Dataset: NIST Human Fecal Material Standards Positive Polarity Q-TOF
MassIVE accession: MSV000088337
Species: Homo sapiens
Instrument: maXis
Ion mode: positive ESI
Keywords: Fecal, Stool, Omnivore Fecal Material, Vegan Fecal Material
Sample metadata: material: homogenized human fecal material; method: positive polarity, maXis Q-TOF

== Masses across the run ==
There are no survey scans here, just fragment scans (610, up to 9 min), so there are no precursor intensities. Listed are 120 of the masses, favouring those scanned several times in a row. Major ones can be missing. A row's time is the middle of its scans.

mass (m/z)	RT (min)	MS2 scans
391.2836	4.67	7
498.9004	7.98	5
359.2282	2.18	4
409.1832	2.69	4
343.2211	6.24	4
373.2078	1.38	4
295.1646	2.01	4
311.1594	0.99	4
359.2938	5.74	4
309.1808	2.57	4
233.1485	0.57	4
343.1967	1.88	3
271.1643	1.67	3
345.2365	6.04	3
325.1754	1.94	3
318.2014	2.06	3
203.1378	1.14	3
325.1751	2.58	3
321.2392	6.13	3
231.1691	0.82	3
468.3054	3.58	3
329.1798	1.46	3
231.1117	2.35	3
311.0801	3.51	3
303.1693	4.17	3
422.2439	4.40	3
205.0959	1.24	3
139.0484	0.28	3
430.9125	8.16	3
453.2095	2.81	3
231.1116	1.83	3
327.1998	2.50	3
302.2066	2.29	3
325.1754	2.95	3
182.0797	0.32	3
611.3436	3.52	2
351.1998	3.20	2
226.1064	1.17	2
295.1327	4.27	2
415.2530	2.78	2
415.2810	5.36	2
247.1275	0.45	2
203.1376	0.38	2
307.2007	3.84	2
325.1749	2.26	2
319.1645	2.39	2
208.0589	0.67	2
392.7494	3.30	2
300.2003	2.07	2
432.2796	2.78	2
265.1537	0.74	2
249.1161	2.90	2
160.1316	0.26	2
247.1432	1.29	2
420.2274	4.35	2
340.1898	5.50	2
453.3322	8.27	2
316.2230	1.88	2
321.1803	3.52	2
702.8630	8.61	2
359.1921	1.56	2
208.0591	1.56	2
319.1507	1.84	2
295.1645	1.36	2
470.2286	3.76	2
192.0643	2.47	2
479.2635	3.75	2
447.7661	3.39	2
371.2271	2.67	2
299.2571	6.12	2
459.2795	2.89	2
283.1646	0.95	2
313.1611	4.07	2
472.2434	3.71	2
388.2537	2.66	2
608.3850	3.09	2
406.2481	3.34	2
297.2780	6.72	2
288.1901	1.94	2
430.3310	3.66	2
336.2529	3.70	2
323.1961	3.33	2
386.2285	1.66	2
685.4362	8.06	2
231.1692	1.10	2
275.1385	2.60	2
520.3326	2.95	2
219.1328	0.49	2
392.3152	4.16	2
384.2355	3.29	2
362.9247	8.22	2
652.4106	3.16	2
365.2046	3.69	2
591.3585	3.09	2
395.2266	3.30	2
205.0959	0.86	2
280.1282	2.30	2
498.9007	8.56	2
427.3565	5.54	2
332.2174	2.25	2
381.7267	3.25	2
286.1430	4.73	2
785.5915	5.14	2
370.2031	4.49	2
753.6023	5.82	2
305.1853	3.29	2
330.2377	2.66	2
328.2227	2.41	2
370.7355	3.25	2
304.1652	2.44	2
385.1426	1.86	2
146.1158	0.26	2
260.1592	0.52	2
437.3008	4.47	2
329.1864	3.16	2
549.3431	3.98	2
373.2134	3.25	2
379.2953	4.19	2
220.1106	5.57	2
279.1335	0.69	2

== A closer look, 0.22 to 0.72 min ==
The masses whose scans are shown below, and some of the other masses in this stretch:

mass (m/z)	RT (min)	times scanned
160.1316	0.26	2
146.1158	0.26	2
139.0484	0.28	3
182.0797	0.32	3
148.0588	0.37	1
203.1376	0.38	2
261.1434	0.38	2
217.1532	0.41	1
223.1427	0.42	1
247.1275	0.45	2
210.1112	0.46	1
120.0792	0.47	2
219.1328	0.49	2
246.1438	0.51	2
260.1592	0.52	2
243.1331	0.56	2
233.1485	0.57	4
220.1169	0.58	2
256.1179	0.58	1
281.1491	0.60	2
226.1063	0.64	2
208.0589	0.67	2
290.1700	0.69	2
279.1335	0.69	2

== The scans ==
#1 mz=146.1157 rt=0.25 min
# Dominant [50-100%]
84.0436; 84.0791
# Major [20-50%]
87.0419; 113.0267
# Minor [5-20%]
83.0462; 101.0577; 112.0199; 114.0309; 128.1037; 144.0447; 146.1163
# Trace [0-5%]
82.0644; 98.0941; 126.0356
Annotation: Composition C7H16NO2+; not identified further. Confidence 0.91.
Assigned peaks: m/z 146.1163 C7H16NO2+ precursor; m/z 101.0577 C5H9O2+; m/z 87.0419 C4H7O2+; m/z 84.0791 C5H10N+; m/z 84.0436 C4H6NO+; m/z 82.0644 C5H8N+

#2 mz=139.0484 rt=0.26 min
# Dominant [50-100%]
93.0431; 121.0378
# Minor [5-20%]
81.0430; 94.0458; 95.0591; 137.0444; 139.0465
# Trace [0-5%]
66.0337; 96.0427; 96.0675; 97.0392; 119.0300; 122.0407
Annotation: Likely Urocanic acid, O=C(O)C=Cc1cnc[nH]1 (C6H6N2O2, [M+H]+). Confidence 0.87.
Assigned peaks: m/z 121.0378 C6H5N2O+; m/z 96.0427 C5H6NO+; m/z 95.0591 C5H7N2+; m/z 93.0431 C5H5N2+; m/z 81.0430 C4H5N2+; m/z 66.0337 C4H4N+
Candidates for C6H6N2O2 [M+H]+, with the chance of each: 87% Urocanic acid, O=C(O)C=Cc1cnc[nH]1; 13% none of these

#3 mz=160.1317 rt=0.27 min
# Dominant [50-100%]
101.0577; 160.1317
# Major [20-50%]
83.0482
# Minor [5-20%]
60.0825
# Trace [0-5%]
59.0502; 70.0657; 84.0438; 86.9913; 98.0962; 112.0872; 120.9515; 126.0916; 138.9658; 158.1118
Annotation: Composition C8H18NO2+; not identified further. Confidence 1.00.
Assigned peaks: m/z 160.1317 C8H18NO2+ precursor; m/z 101.0577 C5H9O2+; m/z 84.0438 C4H6NO+; m/z 83.0482 C5H7O+

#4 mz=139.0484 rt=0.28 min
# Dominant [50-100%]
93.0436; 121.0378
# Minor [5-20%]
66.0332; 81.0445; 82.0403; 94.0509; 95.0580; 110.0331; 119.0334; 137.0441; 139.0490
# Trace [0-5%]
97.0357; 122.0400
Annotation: Likely Urocanic acid, O=C(O)C=Cc1cnc[nH]1 (C6H6N2O2, [M+H]+). Confidence 0.87. Class: Azoles.
Assigned peaks: m/z 121.0378 C6H5N2O+; m/z 93.0436 C5H5N2+; m/z 81.0445 C4H5N2+; m/z 66.0332 C4H4N+
Candidates for C6H6N2O2 [M+H]+, with the chance of each: 87% Urocanic acid, O=C(O)C=Cc1cnc[nH]1; 13% none of these

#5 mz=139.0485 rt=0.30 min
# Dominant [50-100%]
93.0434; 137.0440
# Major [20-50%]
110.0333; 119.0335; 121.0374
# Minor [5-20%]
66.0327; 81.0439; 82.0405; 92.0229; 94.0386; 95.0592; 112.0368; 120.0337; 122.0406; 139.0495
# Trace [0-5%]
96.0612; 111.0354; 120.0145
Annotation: Likely formula C6H6N2O2 ([M+H]+, ion C6H7N2O2+).

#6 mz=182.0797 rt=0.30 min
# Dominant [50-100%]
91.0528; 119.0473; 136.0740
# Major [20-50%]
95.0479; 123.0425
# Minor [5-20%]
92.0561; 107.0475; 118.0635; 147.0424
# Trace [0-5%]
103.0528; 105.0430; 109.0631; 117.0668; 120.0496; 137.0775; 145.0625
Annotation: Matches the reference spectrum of Tyrosine. Formula C9H11NO3, ion [M+H]+, structure NC(Cc1ccc(O)cc1)C(=O)O.
Assigned peaks: m/z 147.0424 C9H7O2+; m/z 136.0740 C8H10NO+ tyrosine immonium; m/z 123.0425 C7H7O2+; m/z 119.0473 C8H7O+; m/z 118.0635 C8H8N+; m/z 109.0631 C7H9O+; m/z 107.0475 C7H7O+ hydroxybenzyl; m/z 103.0528 C8H7+; m/z 95.0479 C6H7O+; m/z 91.0528 C7H7+ benzyl/tropylium

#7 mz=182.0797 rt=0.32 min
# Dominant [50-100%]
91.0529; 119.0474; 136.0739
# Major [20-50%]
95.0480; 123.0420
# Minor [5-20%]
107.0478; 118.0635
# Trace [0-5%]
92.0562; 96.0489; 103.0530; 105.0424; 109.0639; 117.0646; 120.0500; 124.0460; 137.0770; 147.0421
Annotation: [M+H]+ of Tyrosine (C9H11NO3); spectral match. NC(Cc1ccc(O)cc1)C(=O)O.
Assigned peaks: m/z 147.0421 C9H7O2+; m/z 136.0739 C8H10NO+ tyrosine immonium; m/z 123.0420 C7H7O2+; m/z 119.0474 C8H7O+; m/z 118.0635 C8H8N+; m/z 109.0639 C7H9O+; m/z 107.0478 C7H7O+ hydroxybenzyl; m/z 103.0530 C8H7+; m/z 95.0480 C6H7O+; m/z 91.0529 C7H7+ benzyl/tropylium

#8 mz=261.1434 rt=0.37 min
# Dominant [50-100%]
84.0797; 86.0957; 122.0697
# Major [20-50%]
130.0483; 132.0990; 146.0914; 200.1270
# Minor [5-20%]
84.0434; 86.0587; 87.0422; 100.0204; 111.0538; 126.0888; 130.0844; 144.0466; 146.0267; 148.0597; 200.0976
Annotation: Best ion formula, uncertain: C11H21N2O5+. Confidence 0.69.
Assigned peaks: m/z 200.1270 C10H18NO3+; m/z 148.0597 C5H10NO4+; m/z 130.0844 C6H12NO2+; m/z 130.0483 C5H8NO3+; m/z 126.0888 C7H12NO+; m/z 111.0538 C5H7N2O+; m/z 87.0422 C4H7O2+; m/z 86.0957 C5H12N+; m/z 86.0587 C4H8NO+; m/z 84.0797 C5H10N+; m/z 84.0434 C4H6NO+

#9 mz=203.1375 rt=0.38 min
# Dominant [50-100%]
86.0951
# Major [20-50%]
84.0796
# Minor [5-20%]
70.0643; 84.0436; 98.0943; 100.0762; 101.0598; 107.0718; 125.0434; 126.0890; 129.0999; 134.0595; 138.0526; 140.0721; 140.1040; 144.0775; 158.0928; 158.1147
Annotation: Best ion formula, uncertain: C9H19N2O3+. Confidence 0.53.
Assigned peaks: m/z 158.1147 C8H16NO2+; m/z 129.0999 C6H13N2O+; m/z 126.0890 C7H12NO+; m/z 107.0718 C7H9N+•; m/z 101.0598 C5H9O2+; m/z 98.0943 C6H12N+; m/z 86.0951 C5H12N+; m/z 84.0796 C5H10N+; m/z 84.0436 C4H6NO+; m/z 70.0643 C4H8N+

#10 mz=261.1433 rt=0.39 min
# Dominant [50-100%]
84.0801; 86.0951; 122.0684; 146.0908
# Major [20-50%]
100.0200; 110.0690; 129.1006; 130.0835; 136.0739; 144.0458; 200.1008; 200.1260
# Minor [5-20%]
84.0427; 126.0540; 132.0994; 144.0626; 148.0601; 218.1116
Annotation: Best ion formula, uncertain: C11H21N2O5+. Confidence 0.69.
Assigned peaks: m/z 200.1260 C10H18NO3+; m/z 148.0601 C5H10NO4+; m/z 136.0739 C8H10NO+; m/z 132.0994 C6H14NO2+; m/z 129.1006 C6H13N2O+; m/z 126.0540 C6H8NO2+; m/z 86.0951 C5H12N+; m/z 84.0801 C5H10N+; m/z 84.0427 C4H6NO+

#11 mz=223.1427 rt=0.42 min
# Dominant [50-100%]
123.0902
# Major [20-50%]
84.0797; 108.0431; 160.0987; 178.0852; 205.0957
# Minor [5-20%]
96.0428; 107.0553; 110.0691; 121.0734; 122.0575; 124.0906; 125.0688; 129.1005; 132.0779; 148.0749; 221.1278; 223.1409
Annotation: Best ion formula, uncertain: C12H19N2O2+. This spectrum alone may not be enough to confirm it. Confidence 0.54.
Assigned peaks: m/z 223.1409 C12H19N2O2+ precursor; m/z 178.0852 C10H12NO2+; m/z 160.0987 C10H12N2+•; m/z 148.0749 C9H10NO+; m/z 129.1005 C6H13N2O+; m/z 125.0688 C6H9N2O+; m/z 123.0902 C7H11N2+; m/z 122.0575 C7H8NO+; m/z 108.0431 C6H6NO+; m/z 96.0428 C5H6NO+; m/z 84.0797 C5H10N+

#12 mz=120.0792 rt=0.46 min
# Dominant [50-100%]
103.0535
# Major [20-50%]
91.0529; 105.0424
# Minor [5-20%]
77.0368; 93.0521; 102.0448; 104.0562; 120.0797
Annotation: Composition C8H10N+; not identified further. Confidence 1.00.
Assigned peaks: m/z 120.0797 C8H10N+ precursor; m/z 103.0535 C8H7+; m/z 102.0448 C8H6+•; m/z 91.0529 C7H7+; m/z 77.0368 C6H5+

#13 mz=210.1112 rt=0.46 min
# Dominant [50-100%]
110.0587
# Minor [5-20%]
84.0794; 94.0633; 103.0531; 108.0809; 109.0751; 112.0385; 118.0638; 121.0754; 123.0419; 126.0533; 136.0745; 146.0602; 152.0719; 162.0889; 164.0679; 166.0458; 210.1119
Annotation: Best ion formula, uncertain: C11H16NO3+. Confidence 0.53.
Assigned peaks: m/z 210.1119 C11H16NO3+ precursor; m/z 164.0679 C9H10NO2+; m/z 162.0889 C10H12NO+; m/z 136.0745 C8H10NO+; m/z 126.0533 C6H8NO2+; m/z 123.0419 C7H7O2+; m/z 118.0638 C8H8N+; m/z 112.0385 C5H6NO2+; m/z 110.0587 C6H8NO+; m/z 108.0809 C7H10N+; m/z 103.0531 C8H7+; m/z 94.0633 C6H8N+; m/z 84.0794 C5H10N+

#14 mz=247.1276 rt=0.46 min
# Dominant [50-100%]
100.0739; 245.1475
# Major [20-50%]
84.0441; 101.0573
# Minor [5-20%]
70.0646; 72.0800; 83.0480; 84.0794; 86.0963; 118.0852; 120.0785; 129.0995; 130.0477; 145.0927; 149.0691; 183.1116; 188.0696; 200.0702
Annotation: Likely formula C10H18N2O5 ([M+H]+, ion C10H19N2O5+). Confidence 0.92.
Assigned peaks: m/z 183.1116 C9H15N2O2+; m/z 149.0691 C8H9N2O+; m/z 130.0477 C5H8NO3+; m/z 120.0785 C8H10N+; m/z 118.0852 C5H12NO2+; m/z 100.0739 C5H10NO+; m/z 86.0963 C5H12N+; m/z 84.0794 C5H10N+; m/z 84.0441 C4H6NO+; m/z 83.0480 C5H7O+; m/z 72.0800 C4H10N+; m/z 70.0646 C4H8N+

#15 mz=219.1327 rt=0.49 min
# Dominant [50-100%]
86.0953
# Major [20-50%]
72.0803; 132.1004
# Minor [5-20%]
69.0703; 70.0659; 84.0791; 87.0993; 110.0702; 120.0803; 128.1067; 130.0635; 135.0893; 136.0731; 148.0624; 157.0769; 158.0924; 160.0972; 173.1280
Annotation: Likely formula C9H18N2O4 ([M+H]+, ion C9H19N2O4+). Confidence 0.98.
Assigned peaks: m/z 173.1280 C8H17N2O2+; m/z 136.0731 C8H10NO+; m/z 135.0893 C8H11N2+; m/z 132.1004 C6H14NO2+; m/z 130.0635 C9H8N+; m/z 128.1067 C7H14NO+; m/z 120.0803 C8H10N+; m/z 86.0953 C5H12N+; m/z 84.0791 C5H10N+; m/z 72.0803 C4H10N+; m/z 69.0703 C5H9+
Candidates for C9H18N2O4 [M+H]+, with the chance of each: 10% Ser-Ile, CCC(C)C(NC(=O)C(N)CO)C(=O)O; 4% Serylleucine, CC(C)CC(NC(=O)C(N)CO)C(=O)O; 86% none of these

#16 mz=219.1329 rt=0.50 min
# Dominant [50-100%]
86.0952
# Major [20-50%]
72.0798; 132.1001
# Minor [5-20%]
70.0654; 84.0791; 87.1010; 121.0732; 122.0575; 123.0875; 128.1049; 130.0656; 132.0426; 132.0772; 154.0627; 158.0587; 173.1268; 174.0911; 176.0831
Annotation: Likely formula C9H18N2O4 ([M+H]+, ion C9H19N2O4+). Confidence 0.79. Class: Carboxylic acids and derivatives.
Assigned peaks: m/z 173.1268 C8H17N2O2+; m/z 132.1001 C6H14NO2+; m/z 128.1049 C7H14NO+; m/z 122.0575 C7H8NO+; m/z 86.0952 C5H12N+; m/z 84.0791 C5H10N+; m/z 72.0798 C4H10N+; m/z 70.0654 C4H8N+

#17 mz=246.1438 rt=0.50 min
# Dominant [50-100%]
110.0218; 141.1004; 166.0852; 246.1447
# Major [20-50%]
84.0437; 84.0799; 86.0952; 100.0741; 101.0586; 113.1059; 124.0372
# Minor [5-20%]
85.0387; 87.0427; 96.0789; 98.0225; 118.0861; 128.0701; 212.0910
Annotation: Low-mass fragments fit 128.0701 C6H10NO2+, 118.0861 C5H12NO2+, 113.1059 C6H13N2+, 98.0225 C4H4NO2+, 87.0427 C4H7O2+, 86.0952 C5H12N+, 85.0387 C3H5N2O+, 84.0799 C5H10N+, 84.0437 C4H6NO+. Often a marker: 86.0952 (leucine or isoleucine immonium), 84.0799 (lysine or pipecolate immonium), 84.0437 (glutamate or glutamine fragment); isomers are possible. Ranked ion formulas (unconfirmed): C10H20N3O4+ 0.36. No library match.

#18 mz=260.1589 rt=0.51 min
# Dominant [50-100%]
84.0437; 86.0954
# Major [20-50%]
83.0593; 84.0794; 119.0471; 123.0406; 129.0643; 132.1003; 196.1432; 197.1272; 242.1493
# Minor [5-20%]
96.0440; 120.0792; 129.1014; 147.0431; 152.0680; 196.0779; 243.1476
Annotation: [M+H]+ of C11H21N3O4; a weak lead is Gln-Leu, CC(C)CC(NC(=O)C(N)CCC(N)=O)C(=O)O or something close to it. Confidence 0.51.
Assigned peaks: m/z 197.1272 C10H17N2O2+; m/z 196.1432 C10H18N3O+; m/z 152.0680 C8H10NO2+; m/z 132.1003 C6H14NO2+; m/z 129.1014 C6H13N2O+; m/z 129.0643 C5H9N2O2+; m/z 123.0406 C5H5N3O+•; m/z 120.0792 C8H10N+; m/z 119.0471 C8H7O+; m/z 96.0440 C5H6NO+; m/z 86.0954 C5H12N+; m/z 84.0794 C5H10N+; m/z 84.0437 C4H6NO+; m/z 83.0593 C4H7N2+

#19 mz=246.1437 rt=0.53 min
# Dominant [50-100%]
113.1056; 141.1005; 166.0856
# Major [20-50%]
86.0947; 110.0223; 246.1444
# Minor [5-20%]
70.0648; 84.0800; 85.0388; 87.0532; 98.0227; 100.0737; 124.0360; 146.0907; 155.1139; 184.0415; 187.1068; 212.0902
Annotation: [M+H]+ of C10H19N3O4; a weak lead is Asn-Leu, CC(C)CC(NC(=O)C(N)CC(N)=O)C(=O)O or something close to it. Confidence 0.61.
Assigned peaks: m/z 246.1444 C10H20N3O4+ precursor; m/z 187.1068 C8H15N2O3+; m/z 166.0856 C9H12NO2+; m/z 146.0907 C5H12N3O2+; m/z 141.1005 C7H13N2O+; m/z 113.1056 C6H13N2+; m/z 110.0223 C5H4NO2+; m/z 100.0737 C5H10NO+; m/z 98.0227 C4H4NO2+; m/z 87.0532 C3H7N2O+; m/z 86.0947 C5H12N+; m/z 85.0388 C3H5N2O+; m/z 84.0800 C5H10N+; m/z 70.0648 C4H8N+

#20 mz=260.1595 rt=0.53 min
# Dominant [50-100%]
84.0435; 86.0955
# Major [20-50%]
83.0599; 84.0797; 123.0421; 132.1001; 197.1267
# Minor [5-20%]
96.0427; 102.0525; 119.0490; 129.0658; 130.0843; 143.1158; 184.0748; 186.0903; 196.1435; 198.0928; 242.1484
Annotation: Likely formula C11H21N3O4 ([M+H]+, ion C11H22N3O4+). Confidence 0.93.
Assigned peaks: m/z 242.1484 C11H20N3O3+; m/z 197.1267 C10H17N2O2+; m/z 196.1435 C10H18N3O+; m/z 143.1158 C7H15N2O+; m/z 132.1001 C6H14NO2+; m/z 130.0843 C6H12NO2+; m/z 123.0421 C7H7O2+; m/z 119.0490 C8H7O+; m/z 96.0427 C5H6NO+; m/z 86.0955 C5H12N+; m/z 84.0797 C5H10N+; m/z 84.0435 C4H6NO+; m/z 83.0599 C4H7N2+
Candidates for C11H21N3O4 [M+H]+, with the chance of each: 54% Gln-Leu, CC(C)CC(NC(=O)C(N)CCC(N)=O)C(=O)O; 5% Gln-Ile, CCC(C)C(NC(=O)C(N)CCC(N)=O)C(=O)O; 41% none of these

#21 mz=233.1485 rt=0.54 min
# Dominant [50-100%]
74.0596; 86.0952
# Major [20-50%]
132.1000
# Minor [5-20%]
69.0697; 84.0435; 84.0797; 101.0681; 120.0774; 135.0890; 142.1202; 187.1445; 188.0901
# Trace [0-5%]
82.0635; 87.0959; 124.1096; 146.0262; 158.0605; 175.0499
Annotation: Likely formula C10H20N2O4 ([M+H]+, ion C10H21N2O4+). Confidence 0.96.
Assigned peaks: m/z 188.0901 C8H14NO4+; m/z 142.1202 C8H16NO+; m/z 135.0890 C8H11N2+; m/z 132.1000 C6H14NO2+; m/z 124.1096 C8H14N+; m/z 86.0952 C5H12N+; m/z 84.0797 C5H10N+; m/z 84.0435 C4H6NO+; m/z 74.0596 C3H8NO+; m/z 69.0697 C5H9+
Candidates for C10H20N2O4 [M+H]+, with the chance of each: 18% Thr-Ile, CCC(C)C(NC(=O)C(N)C(C)O)C(=O)O; 6% Threonylleucine, CC(C)CC(NC(=O)C(N)C(C)O)C(=O)O; 76% none of these

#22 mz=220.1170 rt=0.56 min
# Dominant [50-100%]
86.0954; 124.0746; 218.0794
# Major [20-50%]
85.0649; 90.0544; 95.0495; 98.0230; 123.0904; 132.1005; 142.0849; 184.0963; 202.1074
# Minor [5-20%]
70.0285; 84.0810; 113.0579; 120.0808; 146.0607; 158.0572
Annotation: [M+H]+ of C9H17NO5; best candidate, uncertain: pantothenic acid, CC(C)(CO)C(O)C(=O)NCCC(=O)O. Confidence 0.52.
Assigned peaks: m/z 184.0963 C9H14NO3+; m/z 142.0849 C7H12NO2+; m/z 132.1005 C6H14NO2+; m/z 124.0746 C7H10NO+; m/z 120.0808 C8H10N+; m/z 113.0579 C6H9O2+; m/z 98.0230 C4H4NO2+; m/z 90.0544 C3H8NO2+; m/z 86.0954 C5H12N+; m/z 85.0649 C5H9O+; m/z 84.0810 C5H10N+; m/z 70.0285 C3H4NO+
Candidates for C9H17NO5 [M+H]+, with the chance of each: 52% pantothenic acid, CC(C)(CO)C(O)C(=O)NCCC(=O)O; 6% 3-[(2,4-dihydroxy-4-methylpentanoyl)amino]propanoic acid, CC(C)(O)CC(O)C(=O)NCCC(=O)O; 42% none of these

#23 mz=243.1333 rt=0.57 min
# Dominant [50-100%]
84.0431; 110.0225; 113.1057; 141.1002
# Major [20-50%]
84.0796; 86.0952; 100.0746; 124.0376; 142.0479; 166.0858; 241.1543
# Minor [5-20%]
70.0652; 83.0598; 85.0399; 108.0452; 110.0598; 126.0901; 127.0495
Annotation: Appears at about the same time as scan 18, and together they fit one molecule, C11H21N3O4, as [M+H]+ there and [M+H-NH3]+ here. The ion is then C11H19N2O4+.
Assigned peaks: m/z 166.0858 C9H12NO2+; m/z 142.0479 C6H8NO3+; m/z 141.1002 C7H13N2O+; m/z 127.0495 C5H7N2O2+; m/z 126.0901 C7H12NO+; m/z 124.0376 C6H6NO2+; m/z 113.1057 C6H13N2+; m/z 110.0598 C6H8NO+; m/z 110.0225 C5H4NO2+; m/z 100.0746 C5H10NO+; m/z 86.0952 C5H12N+; m/z 85.0399 C3H5N2O+; m/z 84.0796 C5H10N+; m/z 84.0431 C4H6NO+; m/z 83.0598 C4H7N2+; m/z 70.0652 C4H8N+

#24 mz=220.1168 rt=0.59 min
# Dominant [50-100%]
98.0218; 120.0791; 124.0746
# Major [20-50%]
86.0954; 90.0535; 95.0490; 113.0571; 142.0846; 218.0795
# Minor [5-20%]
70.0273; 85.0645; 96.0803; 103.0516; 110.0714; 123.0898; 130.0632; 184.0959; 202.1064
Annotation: [M+H]+ of C9H17NO5; best candidate, uncertain: pantothenic acid, CC(C)(CO)C(O)C(=O)NCCC(=O)O. Confidence 0.62.
Assigned peaks: m/z 202.1064 C9H16NO4+; m/z 184.0959 C9H14NO3+; m/z 142.0846 C7H12NO2+; m/z 130.0632 C9H8N+; m/z 124.0746 C7H10NO+; m/z 120.0791 C8H10N+; m/z 98.0218 C4H4NO2+; m/z 96.0803 C6H10N+; m/z 95.0490 C6H7O+; m/z 90.0535 C3H8NO2+; m/z 86.0954 C5H12N+; m/z 85.0645 C5H9O+; m/z 70.0273 C3H4NO+
Candidates for C9H17NO5 [M+H]+, with the chance of each: 62% pantothenic acid, CC(C)(CO)C(O)C(=O)NCCC(=O)O; 8% 3-[(3,5-dihydroxy-3-methylpentanoyl)amino]propanoic acid, CC(O)(CCO)CC(=O)NCCC(=O)O; 4% 3-[(2,4-dihydroxy-4-methylpentanoyl)amino]propanoic acid, CC(C)(O)CC(O)C(=O)NCCC(=O)O; 4% 3-[(2,5-dihydroxy-4-methylpentanoyl)amino]propanoic acid, CC(CO)CC(O)C(=O)NCCC(=O)O; 22% none of these

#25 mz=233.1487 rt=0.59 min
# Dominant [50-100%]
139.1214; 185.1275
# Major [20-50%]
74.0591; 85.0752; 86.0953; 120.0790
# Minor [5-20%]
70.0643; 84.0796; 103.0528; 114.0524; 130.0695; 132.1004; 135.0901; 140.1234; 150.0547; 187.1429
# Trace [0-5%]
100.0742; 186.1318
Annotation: Likely formula C10H20N2O4 ([M+H]+, ion C10H21N2O4+). Confidence 0.97.
Assigned peaks: m/z 187.1429 C9H19N2O2+; m/z 185.1275 C9H17N2O2+; m/z 139.1214 C8H15N2+; m/z 135.0901 C8H11N2+; m/z 132.1004 C6H14NO2+; m/z 120.0790 C8H10N+; m/z 103.0528 C8H7+; m/z 100.0742 C5H10NO+; m/z 86.0953 C5H12N+; m/z 85.0752 C4H9N2+; m/z 84.0796 C5H10N+; m/z 74.0591 C3H8NO+; m/z 70.0643 C4H8N+

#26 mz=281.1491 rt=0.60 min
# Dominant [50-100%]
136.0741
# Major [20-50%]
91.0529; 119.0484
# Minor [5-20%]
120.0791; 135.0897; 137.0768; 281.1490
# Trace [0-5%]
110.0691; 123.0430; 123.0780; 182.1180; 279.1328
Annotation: Tentative: Tyrosyl-Valine (C14H20N2O4, [M+H]+), c1cc(CC(N)C(=O)NC(C(=O)O)C(C)C)ccc1O, or a close isomer.
Assigned peaks: m/z 281.1490 C14H21N2O4+ precursor; m/z 136.0741 C8H10NO+; m/z 123.0780 C8H11O+; m/z 119.0484 C8H7O+; m/z 91.0529 C7H7+

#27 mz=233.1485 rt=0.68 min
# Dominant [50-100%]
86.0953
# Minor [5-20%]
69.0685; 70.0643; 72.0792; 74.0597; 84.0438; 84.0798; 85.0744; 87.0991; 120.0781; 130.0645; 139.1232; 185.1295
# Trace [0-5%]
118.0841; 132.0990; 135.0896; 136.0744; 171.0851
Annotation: Likely formula C10H20N2O4 ([M+H]+, ion C10H21N2O4+). Confidence 0.92. Class: Carboxylic acids and derivatives.
Assigned peaks: m/z 136.0744 C8H10NO+; m/z 135.0896 C8H11N2+; m/z 130.0645 C9H8N+; m/z 118.0841 C5H12NO2+; m/z 86.0953 C5H12N+; m/z 85.0744 C4H9N2+; m/z 84.0798 C5H10N+; m/z 84.0438 C4H6NO+; m/z 74.0597 C3H8NO+; m/z 72.0792 C4H10N+; m/z 70.0643 C4H8N+; m/z 69.0685 C5H9+
Candidates for C10H20N2O4 [M+H]+, with the chance of each: 17% Thr-Ile, CCC(C)C(NC(=O)C(N)C(C)O)C(=O)O; 6% Threonylleucine, CC(C)CC(NC(=O)C(N)C(C)O)C(=O)O; 77% none of these

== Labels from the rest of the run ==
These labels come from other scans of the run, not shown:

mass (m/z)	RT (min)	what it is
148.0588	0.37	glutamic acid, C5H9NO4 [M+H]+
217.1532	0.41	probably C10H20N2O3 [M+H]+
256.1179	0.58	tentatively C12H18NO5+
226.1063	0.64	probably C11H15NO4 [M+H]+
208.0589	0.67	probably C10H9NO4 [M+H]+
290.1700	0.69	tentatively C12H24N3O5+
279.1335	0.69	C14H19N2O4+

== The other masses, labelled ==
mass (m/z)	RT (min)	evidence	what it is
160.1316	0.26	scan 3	C8H18NO2+
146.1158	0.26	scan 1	C7H16NO2+
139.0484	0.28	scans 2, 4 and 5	likely Urocanic acid, C6H6N2O2 [M+H]+
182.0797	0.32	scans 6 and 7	putatively Tyrosine, C9H11NO3 [M+H]+
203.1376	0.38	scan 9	tentatively C9H19N2O3+
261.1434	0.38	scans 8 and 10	tentatively C11H21N2O5+
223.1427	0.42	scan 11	tentatively C12H19N2O2+
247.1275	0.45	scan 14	probably C10H18N2O5 [M+H]+
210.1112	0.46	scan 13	tentatively C11H16NO3+
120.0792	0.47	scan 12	C8H10N+
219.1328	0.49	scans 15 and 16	probably C9H18N2O4 [M+H]+
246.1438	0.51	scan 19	tentatively Asn-Leu or an isomer, C10H19N3O4 [M+H]+
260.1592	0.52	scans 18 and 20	tentatively Gln-Leu or an isomer, C11H21N3O4 [M+H]+
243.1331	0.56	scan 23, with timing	probably [M+H-NH3]+ of the molecule that gives 260.1592 (tentatively Gln-Leu or an isomer)
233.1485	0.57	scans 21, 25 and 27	probably C10H20N2O4 [M+H]+
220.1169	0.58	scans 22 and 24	tentatively pantothenic acid, C9H17NO5 [M+H]+
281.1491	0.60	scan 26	tentatively Tyrosyl-Valine or an isomer, C14H20N2O4 [M+H]+

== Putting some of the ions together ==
- At 0.52 min, 2 masses probably come from one molecule, tentatively Gln-Leu or an isomer (C11H21N3O4): 260.1592 [M+H]+ and 243.1331 [M+H-NH3]+.